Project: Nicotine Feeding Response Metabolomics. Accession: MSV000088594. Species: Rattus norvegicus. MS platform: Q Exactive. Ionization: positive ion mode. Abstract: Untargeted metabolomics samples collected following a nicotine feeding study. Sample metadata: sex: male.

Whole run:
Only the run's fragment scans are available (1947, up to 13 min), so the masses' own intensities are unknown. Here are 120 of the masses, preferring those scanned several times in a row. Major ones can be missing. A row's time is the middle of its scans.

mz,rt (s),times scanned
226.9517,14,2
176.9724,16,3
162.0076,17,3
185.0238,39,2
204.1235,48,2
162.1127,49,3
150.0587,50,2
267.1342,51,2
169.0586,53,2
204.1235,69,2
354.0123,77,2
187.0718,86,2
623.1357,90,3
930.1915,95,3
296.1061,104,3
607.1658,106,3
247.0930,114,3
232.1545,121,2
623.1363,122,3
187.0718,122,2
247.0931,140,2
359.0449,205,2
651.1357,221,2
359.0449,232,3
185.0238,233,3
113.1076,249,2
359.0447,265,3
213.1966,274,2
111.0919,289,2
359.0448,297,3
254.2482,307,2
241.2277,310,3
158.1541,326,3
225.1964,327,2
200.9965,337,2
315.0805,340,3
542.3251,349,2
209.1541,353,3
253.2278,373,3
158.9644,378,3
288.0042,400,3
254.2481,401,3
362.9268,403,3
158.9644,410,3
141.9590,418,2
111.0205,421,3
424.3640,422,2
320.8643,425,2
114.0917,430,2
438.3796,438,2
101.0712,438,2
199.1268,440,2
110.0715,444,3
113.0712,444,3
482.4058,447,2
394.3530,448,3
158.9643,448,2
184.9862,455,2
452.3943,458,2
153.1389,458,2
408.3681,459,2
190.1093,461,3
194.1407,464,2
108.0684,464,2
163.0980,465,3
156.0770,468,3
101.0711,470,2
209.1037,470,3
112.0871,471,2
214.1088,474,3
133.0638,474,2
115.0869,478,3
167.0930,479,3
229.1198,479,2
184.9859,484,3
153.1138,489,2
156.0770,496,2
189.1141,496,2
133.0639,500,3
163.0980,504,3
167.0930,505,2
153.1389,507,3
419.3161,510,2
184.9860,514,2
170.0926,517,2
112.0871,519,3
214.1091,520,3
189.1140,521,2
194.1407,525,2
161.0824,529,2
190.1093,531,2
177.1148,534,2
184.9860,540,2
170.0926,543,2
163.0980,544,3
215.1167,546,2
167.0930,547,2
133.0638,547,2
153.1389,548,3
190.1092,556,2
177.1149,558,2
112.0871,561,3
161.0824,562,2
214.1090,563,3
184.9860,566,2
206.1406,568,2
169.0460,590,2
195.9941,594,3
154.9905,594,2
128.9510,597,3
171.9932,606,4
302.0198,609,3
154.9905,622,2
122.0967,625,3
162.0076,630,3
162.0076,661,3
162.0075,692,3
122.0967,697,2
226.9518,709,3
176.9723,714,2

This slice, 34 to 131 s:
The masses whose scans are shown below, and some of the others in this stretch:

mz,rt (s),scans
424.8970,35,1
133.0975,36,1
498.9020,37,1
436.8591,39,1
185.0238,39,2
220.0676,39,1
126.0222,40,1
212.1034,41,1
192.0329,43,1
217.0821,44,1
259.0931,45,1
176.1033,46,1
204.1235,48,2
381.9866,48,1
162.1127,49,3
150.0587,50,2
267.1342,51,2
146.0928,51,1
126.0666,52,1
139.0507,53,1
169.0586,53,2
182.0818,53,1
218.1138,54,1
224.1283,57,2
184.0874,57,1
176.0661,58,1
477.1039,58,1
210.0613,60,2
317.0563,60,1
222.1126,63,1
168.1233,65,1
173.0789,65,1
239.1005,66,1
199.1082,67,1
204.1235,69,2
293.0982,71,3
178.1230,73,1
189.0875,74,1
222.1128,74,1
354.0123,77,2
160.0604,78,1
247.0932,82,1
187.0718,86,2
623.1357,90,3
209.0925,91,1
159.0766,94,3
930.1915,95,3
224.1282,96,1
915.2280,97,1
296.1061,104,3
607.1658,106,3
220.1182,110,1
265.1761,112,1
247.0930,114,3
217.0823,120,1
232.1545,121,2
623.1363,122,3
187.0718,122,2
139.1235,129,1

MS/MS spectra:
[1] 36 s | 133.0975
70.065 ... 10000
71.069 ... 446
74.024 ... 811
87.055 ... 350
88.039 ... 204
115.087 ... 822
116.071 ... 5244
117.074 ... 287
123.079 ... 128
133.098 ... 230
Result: [M+H]+ of C5H12N2O2, probably Ornithine, NCCCC(N)C(=O)O. Likely class: Carboxylic acids and derivatives.
Assigned peaks:
133.098 = precursor
116.071 = C5H10NO2+ (loss of NH3)
115.087 = C5H11N2O+ (loss of H2O)
74.024 = C2H4NO2+ (loss of C3H9N)
70.065 = C4H8N+ (loss of CH5NO2)
Possible structures for C5H12N2O2 [M+H]+ (probability):
Ornithine, NCCCC(N)C(=O)O (82%)
not listed (18%)

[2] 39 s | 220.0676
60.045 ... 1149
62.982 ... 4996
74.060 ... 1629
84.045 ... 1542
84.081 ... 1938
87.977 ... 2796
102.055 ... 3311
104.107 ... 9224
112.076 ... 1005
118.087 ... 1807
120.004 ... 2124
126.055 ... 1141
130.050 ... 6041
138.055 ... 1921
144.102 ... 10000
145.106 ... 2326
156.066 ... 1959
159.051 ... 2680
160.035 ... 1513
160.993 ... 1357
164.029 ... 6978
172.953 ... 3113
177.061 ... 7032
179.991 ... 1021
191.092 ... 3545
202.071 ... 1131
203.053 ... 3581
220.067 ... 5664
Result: Neutral losses: HNCO to 177.061, C3H9N to 160.993. Small ions: 138.055 C7H8NO2+, 112.076 C6H10NO+, 102.055 C4H8NO2+, 84.081 C5H10N+, 84.045 C4H6NO+, 74.060 C3H8NO+. No confident formula. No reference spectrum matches.

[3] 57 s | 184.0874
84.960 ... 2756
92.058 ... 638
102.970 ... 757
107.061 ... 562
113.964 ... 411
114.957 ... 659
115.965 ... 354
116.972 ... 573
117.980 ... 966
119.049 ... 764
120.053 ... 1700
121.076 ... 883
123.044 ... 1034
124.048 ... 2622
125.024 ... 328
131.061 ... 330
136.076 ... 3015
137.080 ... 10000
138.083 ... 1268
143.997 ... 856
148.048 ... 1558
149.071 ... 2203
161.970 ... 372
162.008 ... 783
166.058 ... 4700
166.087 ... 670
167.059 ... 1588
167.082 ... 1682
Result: No confident formula. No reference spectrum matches.

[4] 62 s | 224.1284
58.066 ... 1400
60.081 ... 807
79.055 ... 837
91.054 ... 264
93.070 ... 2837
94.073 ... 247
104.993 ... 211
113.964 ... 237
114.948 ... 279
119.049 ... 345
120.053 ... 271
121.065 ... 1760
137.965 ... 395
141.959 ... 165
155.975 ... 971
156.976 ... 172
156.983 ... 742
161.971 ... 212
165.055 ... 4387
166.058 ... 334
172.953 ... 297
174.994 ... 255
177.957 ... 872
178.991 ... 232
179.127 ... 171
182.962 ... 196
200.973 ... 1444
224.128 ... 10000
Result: The ion is C12H18NO3+.
Assigned peaks:
224.128 = precursor
165.055 = C9H9O3+ (loss of C3H9N)
121.065 = C8H9O+ (loss of C4H9NO2)
119.049 = C8H7O+ (loss of C4H11NO2)
93.070 = C7H9+ (loss of C5H9NO3)
91.054 = C7H7+ (loss of C5H11NO3)
79.055 = C6H7+ (loss of C6H11NO3)
60.081 = C3H10N+ (loss of C9H8O3)
58.066 = C3H8N+ (loss of C9H10O3)

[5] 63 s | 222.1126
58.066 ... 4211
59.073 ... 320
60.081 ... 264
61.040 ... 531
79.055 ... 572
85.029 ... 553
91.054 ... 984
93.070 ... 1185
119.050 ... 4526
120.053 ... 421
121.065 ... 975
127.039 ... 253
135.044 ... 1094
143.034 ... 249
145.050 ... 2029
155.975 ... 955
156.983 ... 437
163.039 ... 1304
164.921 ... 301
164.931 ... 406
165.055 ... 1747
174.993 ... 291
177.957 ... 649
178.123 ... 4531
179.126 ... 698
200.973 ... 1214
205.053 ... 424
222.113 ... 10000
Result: The ion is C12H16NO3+.
Assigned peaks:
222.113 = precursor
178.123 = C11H16NO+ (loss of CO2)
165.055 = C9H9O3+ (loss of C3H7N)
163.039 = C9H7O3+ (loss of C3H9N)
135.044 = C8H7O2+ (loss of C4H9NO)
127.039 = C6H7O3+ (loss of C6H9N)
121.065 = C8H9O+ (loss of C4H7NO2)
119.050 = C8H7O+ (loss of C4H9NO2)
93.070 = C7H9+ (loss of C5H7NO3)
91.054 = C7H7+ (loss of C5H9NO3)
85.029 = C4H5O2+ (loss of C8H11NO)
79.055 = C6H7+ (loss of C6H9NO3)
60.081 = C3H10N+ (loss of C9H6O3)
58.066 = C3H8N+ (loss of C9H8O3)

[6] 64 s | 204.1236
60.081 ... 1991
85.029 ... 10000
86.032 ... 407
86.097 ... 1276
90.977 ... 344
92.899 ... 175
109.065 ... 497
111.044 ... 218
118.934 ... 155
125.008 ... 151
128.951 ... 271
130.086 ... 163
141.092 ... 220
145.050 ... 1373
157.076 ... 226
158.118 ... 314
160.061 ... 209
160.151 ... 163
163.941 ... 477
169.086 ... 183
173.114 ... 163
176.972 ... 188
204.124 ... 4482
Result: The ion is C9H18NO4+. Likely class: Carboxylic acids and derivatives.
Assigned peaks:
204.124 = precursor
145.050 = C6H9O4+ (loss of C3H9N)
109.065 = C7H9O+
86.097 = C5H12N+ (loss of C4H6O4)
85.029 = C4H5O2+ (loss of C5H13NO2)
60.081 = C3H10N+ (loss of C6H8O4)

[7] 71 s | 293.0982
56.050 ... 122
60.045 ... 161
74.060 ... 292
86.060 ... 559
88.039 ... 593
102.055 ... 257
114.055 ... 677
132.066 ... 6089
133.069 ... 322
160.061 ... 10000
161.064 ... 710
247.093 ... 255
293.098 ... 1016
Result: Neutral formula C10H16N2O8 ([M+H]+); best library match EDTA, SMILES O=C(O)CN(CCN(CC(=O)O)CC(=O)O)CC(=O)O. Class: Organic acids and derivatives > Carboxylic acids and derivatives.
Assigned peaks:
293.098 = precursor
247.093 = C9H15N2O6+ (loss of CH2O2)
160.061 = C6H10NO4+ (piece *CCN(CC(=O)O)CC(=O)O)
132.066 = C5H10NO3+ (loss of C5H7NO5)
114.055 = C5H8NO2+ (loss of C5H9NO6)
102.055 = C4H8NO2+ (loss of C6H9NO6)
88.039 = C3H6NO2+
86.060 = C4H8NO+
74.060 = C3H8NO+
60.045 = C2H6NO+
56.050 = C3H6N+

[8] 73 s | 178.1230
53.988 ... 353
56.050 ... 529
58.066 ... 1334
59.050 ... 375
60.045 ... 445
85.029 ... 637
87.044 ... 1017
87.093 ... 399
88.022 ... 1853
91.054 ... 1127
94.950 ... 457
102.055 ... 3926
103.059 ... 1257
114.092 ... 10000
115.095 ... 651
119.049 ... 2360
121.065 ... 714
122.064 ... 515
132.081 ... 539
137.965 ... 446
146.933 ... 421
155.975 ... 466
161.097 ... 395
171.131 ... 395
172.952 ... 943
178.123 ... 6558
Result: The ion is C11H16NO+.
Assigned peaks:
178.123 = precursor
132.081 = C9H10N+ (loss of C2H6O)
121.065 = C8H9O+ (loss of C3H7N)
119.049 = C8H7O+ (loss of C3H9N)
114.092 = C6H12NO+ (loss of C5H4)
91.054 = C7H7+ (loss of C4H9NO)
60.045 = C2H6NO+ (loss of C9H10)
58.066 = C3H8N+ (loss of C8H8O)
56.050 = C3H6N+ (loss of C8H10O)

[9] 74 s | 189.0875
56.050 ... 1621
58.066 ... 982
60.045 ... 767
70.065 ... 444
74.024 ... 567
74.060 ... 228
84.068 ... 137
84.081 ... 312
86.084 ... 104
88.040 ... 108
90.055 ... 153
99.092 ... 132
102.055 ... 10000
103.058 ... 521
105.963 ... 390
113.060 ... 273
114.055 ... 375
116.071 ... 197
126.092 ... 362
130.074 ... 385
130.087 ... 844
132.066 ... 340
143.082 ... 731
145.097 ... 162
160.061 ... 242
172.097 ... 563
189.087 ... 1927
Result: The ion is C7H13N2O4+. Likely class: Carboxylic acids and derivatives. May be an in-source fragment.
Assigned peaks:
189.087 = precursor
143.082 = C6H11N2O2+ (loss of CH2O2)
130.087 = C6H12NO2+ (loss of CHNO2)
102.055 = C4H8NO2+ (loss of C3H5NO2)
74.024 = C2H4NO2+ (loss of C5H9NO2)
70.065 = C4H8N+ (loss of C3H5NO4)
60.045 = C2H6NO+ (loss of C5H7NO3)
58.066 = C3H8N+ (loss of C4H5NO4)
56.050 = C3H6N+ (loss of C4H7NO4)

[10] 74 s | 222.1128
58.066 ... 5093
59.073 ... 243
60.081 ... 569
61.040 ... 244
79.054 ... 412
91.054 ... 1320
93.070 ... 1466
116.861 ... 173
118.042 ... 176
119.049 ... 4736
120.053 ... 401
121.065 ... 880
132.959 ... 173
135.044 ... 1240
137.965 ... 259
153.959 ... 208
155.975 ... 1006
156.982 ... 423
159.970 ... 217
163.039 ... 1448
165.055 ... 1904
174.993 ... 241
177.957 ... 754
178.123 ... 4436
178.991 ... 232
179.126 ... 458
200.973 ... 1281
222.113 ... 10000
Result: The ion is C12H16NO3+.
Assigned peaks:
222.113 = precursor
178.123 = C11H16NO+ (loss of CO2)
165.055 = C9H9O3+ (loss of C3H7N)
163.039 = C9H7O3+ (loss of C3H9N)
135.044 = C8H7O2+ (loss of C4H9NO)
121.065 = C8H9O+ (loss of C4H7NO2)
119.049 = C8H7O+ (loss of C4H9NO2)
93.070 = C7H9+ (loss of C5H7NO3)
91.054 = C7H7+ (loss of C5H9NO3)
79.054 = C6H7+ (loss of C6H9NO3)
60.081 = C3H10N+ (loss of C9H6O3)
58.066 = C3H8N+ (loss of C9H8O3)

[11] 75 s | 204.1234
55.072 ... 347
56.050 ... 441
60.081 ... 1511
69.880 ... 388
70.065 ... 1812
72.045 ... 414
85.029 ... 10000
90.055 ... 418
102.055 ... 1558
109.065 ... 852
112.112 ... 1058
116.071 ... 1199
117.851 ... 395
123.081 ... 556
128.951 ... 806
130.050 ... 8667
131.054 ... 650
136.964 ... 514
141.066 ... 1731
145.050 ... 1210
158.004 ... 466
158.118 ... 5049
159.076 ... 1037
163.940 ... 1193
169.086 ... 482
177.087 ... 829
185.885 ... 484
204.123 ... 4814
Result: The ion is C9H18NO4+.
Assigned peaks:
204.123 = precursor
169.086 = C9H13O3+ (loss of H2O + NH3)
158.118 = C8H16NO2+ (loss of CH2O2)
145.050 = C6H9O4+ (loss of C3H9N)
130.050 = C5H8NO3+ (loss of C4H10O)
123.081 = C8H11O+
116.071 = C5H10NO2+ (loss of C4H8O2)
112.112 = C7H14N+ (loss of C2H4O4)
109.065 = C7H9O+
102.055 = C4H8NO2+ (loss of C5H10O2)
90.055 = C3H8NO2+ (loss of C6H10O2)
85.029 = C4H5O2+ (loss of C5H13NO2)
72.045 = C3H6NO+ (loss of C6H12O3)
70.065 = C4H8N+ (loss of C5H10O4)
60.081 = C3H10N+ (loss of C6H8O4)
56.050 = C3H6N+ (loss of C6H12O4)

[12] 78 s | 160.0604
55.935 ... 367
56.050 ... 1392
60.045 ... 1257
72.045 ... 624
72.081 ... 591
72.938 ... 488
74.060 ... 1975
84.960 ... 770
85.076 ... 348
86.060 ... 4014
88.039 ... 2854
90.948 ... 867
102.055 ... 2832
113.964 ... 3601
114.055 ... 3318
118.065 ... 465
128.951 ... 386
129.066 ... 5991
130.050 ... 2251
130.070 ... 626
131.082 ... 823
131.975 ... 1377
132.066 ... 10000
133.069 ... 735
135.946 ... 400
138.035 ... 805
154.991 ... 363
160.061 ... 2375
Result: The ion is C6H10NO4+. May be an in-source fragment.
Assigned peaks:
160.061 = precursor
132.066 = C5H10NO3+ (loss of CO)
130.050 = C5H8NO3+ (loss of CH2O)
114.055 = C5H8NO2+ (loss of CH2O2)
102.055 = C4H8NO2+ (loss of C2H2O2)
88.039 = C3H6NO2+ (loss of C3H4O2)
86.060 = C4H8NO+ (loss of C2H2O3)
74.060 = C3H8NO+ (loss of C3H2O3)
72.081 = C4H10N+ (loss of C2O4)
72.045 = C3H6NO+ (loss of C3H4O3)
60.045 = C2H6NO+ (loss of C4H4O3)
56.050 = C3H6N+ (loss of C3H4O4)

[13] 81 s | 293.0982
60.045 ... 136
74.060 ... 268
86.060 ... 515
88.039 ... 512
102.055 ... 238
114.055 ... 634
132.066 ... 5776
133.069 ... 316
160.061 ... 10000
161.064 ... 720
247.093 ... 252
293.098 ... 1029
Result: Putatively EDTA (C10H16N2O8, [M+H]+): O=C(O)CN(CCN(CC(=O)O)CC(=O)O)CC(=O)O.
Assigned peaks:
293.098 = precursor
247.093 = C9H15N2O6+ (loss of CH2O2)
160.061 = C6H10NO4+ (piece *CCN(CC(=O)O)CC(=O)O)
132.066 = C5H10NO3+ (loss of C5H7NO5)
114.055 = C5H8NO2+ (loss of C5H9NO6)
102.055 = C4H8NO2+ (loss of C6H9NO6)
88.039 = C3H6NO2+
86.060 = C4H8NO+
74.060 = C3H8NO+
60.045 = C2H6NO+

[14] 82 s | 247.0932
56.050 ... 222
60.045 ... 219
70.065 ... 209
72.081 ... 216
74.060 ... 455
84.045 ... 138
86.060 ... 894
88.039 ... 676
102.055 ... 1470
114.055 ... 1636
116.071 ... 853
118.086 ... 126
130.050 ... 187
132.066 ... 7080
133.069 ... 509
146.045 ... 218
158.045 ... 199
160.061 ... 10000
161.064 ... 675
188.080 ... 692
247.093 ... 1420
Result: The ion is C9H15N2O6+. Likely class: Carboxylic acids and derivatives.
Assigned peaks:
247.093 = precursor
160.061 = C6H10NO4+ (loss of C3H5NO2)
132.066 = C5H10NO3+ (loss of C4H5NO3)
116.071 = C5H10NO2+ (loss of C4H5NO4)
114.055 = C5H8NO2+ (loss of C4H7NO4)
102.055 = C4H8NO2+ (loss of C5H7NO4)
88.039 = C3H6NO2+ (loss of C6H9NO4)
86.060 = C4H8NO+ (loss of C5H7NO5)
74.060 = C3H8NO+ (loss of C6H7NO5)
Possible structures (probability):
O=C(O)CN(CO)CCN(CC(=O)O)CC(=O)O as [M+H-H2O]+ (17%)
C=[N+](CCN(CC(=O)O)CC(=O)O)CC(=O)O as [M]+ (6%)
not listed (77%)

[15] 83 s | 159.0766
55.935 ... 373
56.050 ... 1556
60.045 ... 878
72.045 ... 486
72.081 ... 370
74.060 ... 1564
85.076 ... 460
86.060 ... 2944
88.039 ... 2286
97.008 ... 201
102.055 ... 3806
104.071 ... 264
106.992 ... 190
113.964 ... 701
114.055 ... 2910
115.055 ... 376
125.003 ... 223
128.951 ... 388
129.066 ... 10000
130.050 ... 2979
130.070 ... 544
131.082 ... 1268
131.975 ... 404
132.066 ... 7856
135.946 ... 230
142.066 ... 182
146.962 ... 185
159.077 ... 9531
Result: The ion is C6H11N2O3+.
Assigned peaks:
159.077 = precursor
132.066 = C5H10NO3+ (loss of HCN)
131.082 = C5H11N2O2+ (loss of CO)
130.050 = C5H8NO3+ (loss of CH3N)
129.066 = C5H9N2O2+ (loss of CH2O)
114.055 = C5H8NO2+ (loss of CH3NO)
102.055 = C4H8NO2+ (loss of C2H3NO)
88.039 = C3H6NO2+ (loss of C3H5NO)
86.060 = C4H8NO+ (loss of C2H3NO2)
85.076 = C4H9N2+ (loss of C2H2O3)
74.060 = C3H8NO+ (loss of C3H3NO2)
72.045 = C3H6NO+ (loss of C3H5NO2)
60.045 = C2H6NO+ (loss of C4H5NO2)
56.050 = C3H6N+ (loss of C3H5NO3)
Possible structures for C6H10N2O3 [M+H]+ (probability):
2-[cyanomethyl(2-hydroxyethyl)amino]acetic acid, N#CCN(CCO)CC(=O)O (20%)
not listed (80%)

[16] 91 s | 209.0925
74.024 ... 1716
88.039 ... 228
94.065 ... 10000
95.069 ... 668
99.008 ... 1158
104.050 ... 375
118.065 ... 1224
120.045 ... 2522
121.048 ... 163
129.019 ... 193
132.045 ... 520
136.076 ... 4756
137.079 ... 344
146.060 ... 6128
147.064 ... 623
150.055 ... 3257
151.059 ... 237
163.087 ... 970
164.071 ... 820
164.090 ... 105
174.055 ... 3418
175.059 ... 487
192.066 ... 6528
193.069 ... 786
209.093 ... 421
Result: Neutral formula C10H12N2O3 ([M+H]+); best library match Kynurenine, SMILES Nc1ccccc1C(=O)CC(N)C(=O)O. Class: Organic oxygen compounds > Organooxygen compounds.
Assigned peaks:
209.093 = precursor
192.066 = C10H10NO3+ (loss of NH3)
174.055 = C10H8NO2+ (loss of H2O + NH3)
164.071 = C9H10NO2+ (loss of CH3NO)
163.087 = C9H11N2O+ (loss of CH2O2)
150.055 = C8H8NO2+ (loss of C2H5NO)
146.060 = C9H8NO+ (loss of CH5NO2)
136.076 = C8H10NO+ (piece *CC(=O)c1ccccc1N)
132.045 = C8H6NO+ (loss of C2H7NO2)
120.045 = C7H6NO+ (piece *C(=O)c1ccccc1N)
118.065 = C8H8N+ (loss of C2H5NO3)
104.050 = C7H6N+ (loss of C3H7NO3)
99.008 = C4H3O3+ (loss of C6H10N2)
94.065 = C6H8N+ (piece *c1ccccc1N)
88.039 = C3H6NO2+ (loss of C7H7NO)
74.024 = C2H4NO2+ (loss of C8H9NO)

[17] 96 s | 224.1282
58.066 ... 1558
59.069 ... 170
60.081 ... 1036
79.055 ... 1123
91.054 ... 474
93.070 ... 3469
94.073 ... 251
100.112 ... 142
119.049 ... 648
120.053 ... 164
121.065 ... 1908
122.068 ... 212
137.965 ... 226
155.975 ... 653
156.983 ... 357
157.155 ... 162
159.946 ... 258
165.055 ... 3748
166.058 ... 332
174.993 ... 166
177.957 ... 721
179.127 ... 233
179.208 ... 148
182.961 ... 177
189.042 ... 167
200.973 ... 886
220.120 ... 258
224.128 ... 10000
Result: The ion is C12H18NO3+.
Assigned peaks:
224.128 = precursor
165.055 = C9H9O3+ (loss of C3H9N)
121.065 = C8H9O+ (loss of C4H9NO2)
119.049 = C8H7O+ (loss of C4H11NO2)
93.070 = C7H9+ (loss of C5H9NO3)
91.054 = C7H7+ (loss of C5H11NO3)
79.055 = C6H7+ (loss of C6H11NO3)
60.081 = C3H10N+ (loss of C9H8O3)
58.066 = C3H8N+ (loss of C9H10O3)

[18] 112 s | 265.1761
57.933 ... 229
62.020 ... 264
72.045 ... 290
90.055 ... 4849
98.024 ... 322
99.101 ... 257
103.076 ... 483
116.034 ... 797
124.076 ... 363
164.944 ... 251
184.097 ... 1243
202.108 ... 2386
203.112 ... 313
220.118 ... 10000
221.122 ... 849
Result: C11H25N2O5+; most likely C11H21NO5 as [M+NH4]+. No structure assigned. Likely class: Carboxylic acids and derivatives.
Assigned peaks:
220.118 = C9H18NO5+ (loss of C2H7N)
202.108 = C9H16NO4+
184.097 = C9H14NO3+
116.034 = C4H6NO3+
103.076 = C5H11O2+ (loss of C6H14N2O3)
90.055 = C3H8NO2+ (loss of C8H17NO3)
Possible structures for C11H21NO5 [M+NH4]+ (probability):
CCOC(=O)CCNC(=O)C(O)C(C)(C)CO (18%)
CCOCC(C)(C)C(O)C(=O)NCCC(=O)O (4%)
not listed (78%)

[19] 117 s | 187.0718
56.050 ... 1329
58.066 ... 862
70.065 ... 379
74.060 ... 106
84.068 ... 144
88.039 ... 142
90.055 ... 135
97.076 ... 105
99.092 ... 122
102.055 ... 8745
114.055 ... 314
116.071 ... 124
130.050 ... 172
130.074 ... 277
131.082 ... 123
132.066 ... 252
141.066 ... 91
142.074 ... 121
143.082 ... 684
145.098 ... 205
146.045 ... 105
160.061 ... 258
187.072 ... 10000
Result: Best ion formula, uncertain: C7H11N2O4+.
Assigned peaks:
187.072 = precursor
143.082 = C6H11N2O2+ (loss of CO2)
102.055 = C4H8NO2+ (loss of C3H3NO2)
70.065 = C4H8N+ (loss of C3H3NO4)
58.066 = C3H8N+ (loss of C4H3NO4)
56.050 = C3H6N+ (loss of C4H5NO4)
Possible structures for C7H11N2O4 [M]+ (probability):
O=C(O)C[N+]1(CC(=O)O)C=NCC1 (11%)
not listed (89%)

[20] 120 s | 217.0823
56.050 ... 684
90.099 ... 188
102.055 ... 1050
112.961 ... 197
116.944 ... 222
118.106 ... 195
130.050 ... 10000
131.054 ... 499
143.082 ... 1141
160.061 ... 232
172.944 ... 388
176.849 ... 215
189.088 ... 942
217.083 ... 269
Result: The ion is C8H13N2O5+. Likely class: Carboxylic acids and derivatives.
Assigned peaks:
217.083 = precursor
189.088 = C7H13N2O4+ (loss of CO)
143.082 = C6H11N2O2+ (loss of C2H2O3)
130.050 = C5H8NO3+ (loss of C3H5NO2)
102.055 = C4H8NO2+ (loss of C4H5NO3)
56.050 = C3H6N+ (loss of C5H7NO5)

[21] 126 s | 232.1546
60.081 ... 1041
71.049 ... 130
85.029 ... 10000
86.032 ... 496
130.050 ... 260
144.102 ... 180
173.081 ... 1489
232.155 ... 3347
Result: Lipid CAR 4:0 (C11H21NO4, [M+H]+), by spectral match. Class: acylcarnitine.
Assigned peaks:
232.155 = precursor
173.081 = C8H13O4+ (loss of C3H9N)
144.102 = C7H14NO2+ (loss of C4H8O2)
85.029 = C4H5O2+ (loss of C7H17NO2)
71.049 = C4H7O+ (loss of C7H15NO3)
60.081 = C3H10N+ (loss of C8H12O4)

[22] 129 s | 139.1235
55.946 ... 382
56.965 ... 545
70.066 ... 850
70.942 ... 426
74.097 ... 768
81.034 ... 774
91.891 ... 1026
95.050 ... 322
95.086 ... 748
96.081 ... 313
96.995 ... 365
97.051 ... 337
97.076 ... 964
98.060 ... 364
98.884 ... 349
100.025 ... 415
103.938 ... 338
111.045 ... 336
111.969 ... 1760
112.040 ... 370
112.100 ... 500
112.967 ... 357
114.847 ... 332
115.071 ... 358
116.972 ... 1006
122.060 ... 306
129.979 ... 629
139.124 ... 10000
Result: Best ion formula, uncertain: C8H15N2+. The call may need more than this one scan.

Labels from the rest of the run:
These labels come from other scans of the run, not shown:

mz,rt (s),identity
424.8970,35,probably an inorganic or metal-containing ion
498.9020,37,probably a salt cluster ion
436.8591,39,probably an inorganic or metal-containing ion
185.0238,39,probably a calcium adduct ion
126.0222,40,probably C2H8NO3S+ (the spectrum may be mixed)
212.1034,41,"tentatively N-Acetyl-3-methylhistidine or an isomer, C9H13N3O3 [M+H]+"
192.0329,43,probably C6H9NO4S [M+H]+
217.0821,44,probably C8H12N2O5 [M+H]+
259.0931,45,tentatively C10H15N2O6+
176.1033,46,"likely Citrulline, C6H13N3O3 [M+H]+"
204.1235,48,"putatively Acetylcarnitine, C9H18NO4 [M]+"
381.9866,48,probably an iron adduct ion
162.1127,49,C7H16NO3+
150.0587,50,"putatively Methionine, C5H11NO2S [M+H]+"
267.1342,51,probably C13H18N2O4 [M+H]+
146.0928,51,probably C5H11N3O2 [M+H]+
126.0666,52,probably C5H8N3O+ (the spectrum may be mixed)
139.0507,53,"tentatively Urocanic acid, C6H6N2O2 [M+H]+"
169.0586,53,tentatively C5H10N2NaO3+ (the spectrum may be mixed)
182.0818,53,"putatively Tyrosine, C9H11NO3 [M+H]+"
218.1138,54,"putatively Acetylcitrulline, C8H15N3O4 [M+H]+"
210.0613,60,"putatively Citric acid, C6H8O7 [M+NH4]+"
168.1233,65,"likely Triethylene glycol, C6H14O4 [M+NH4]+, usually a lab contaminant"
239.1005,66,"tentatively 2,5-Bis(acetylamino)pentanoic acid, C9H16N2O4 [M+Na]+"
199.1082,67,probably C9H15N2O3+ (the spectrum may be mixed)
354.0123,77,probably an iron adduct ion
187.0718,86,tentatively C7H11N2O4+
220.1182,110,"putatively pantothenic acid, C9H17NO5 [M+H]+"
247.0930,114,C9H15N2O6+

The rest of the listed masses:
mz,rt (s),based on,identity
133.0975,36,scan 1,"likely Ornithine, C5H12N2O2 [M+H]+"
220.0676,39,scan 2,unassigned
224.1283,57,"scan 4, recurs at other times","C12H18NO3+ (perhaps background, or a peak's tail)"
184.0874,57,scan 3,unassigned
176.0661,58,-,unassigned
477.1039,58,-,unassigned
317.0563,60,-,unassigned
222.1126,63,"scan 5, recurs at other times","C12H16NO3+ (perhaps background, or a peak's tail)"
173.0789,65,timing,"probably [M+Na]+ of the molecule that gives 168.1233 (likely Triethylene glycol), usually a lab contaminant"
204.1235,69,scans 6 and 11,C9H18NO4+
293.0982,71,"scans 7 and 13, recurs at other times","putatively EDTA, C10H16N2O8 [M+H]+, usually a lab contaminant (perhaps background, or a peak's tail)"
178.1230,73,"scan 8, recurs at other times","C11H16NO+ (perhaps background, or a peak's tail)"
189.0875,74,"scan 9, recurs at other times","C7H13N2O4+ (perhaps background, or a peak's tail)"
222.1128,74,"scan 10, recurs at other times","C12H16NO3+ (perhaps background, or a peak's tail)"
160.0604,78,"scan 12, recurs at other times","C6H10NO4+ (perhaps background, or a peak's tail)"
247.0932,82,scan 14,C9H15N2O6+
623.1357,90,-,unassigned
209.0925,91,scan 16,"putatively Kynurenine, C10H12N2O3 [M+H]+"
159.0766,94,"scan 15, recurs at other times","C6H11N2O3+ (perhaps background, or a peak's tail)"
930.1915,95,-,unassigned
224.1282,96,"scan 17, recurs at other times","C12H18NO3+ (perhaps background, or a peak's tail)"
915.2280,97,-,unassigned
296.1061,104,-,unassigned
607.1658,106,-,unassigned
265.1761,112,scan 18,probably C11H21NO5 [M+NH4]+
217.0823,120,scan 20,C8H13N2O5+
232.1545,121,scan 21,"putatively CAR 4:0, C11H21NO4 [M+H]+"
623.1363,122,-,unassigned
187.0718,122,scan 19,tentatively C7H11N2O4+
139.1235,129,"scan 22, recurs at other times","tentatively C8H15N2+ (perhaps background, or a peak's tail)"

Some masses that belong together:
- At 65 s, 2 masses probably come from one molecule, likely Triethylene glycol (C6H14O4), usually a lab contaminant: 168.1233 [M+NH4]+ and 173.0789 [M+Na]+.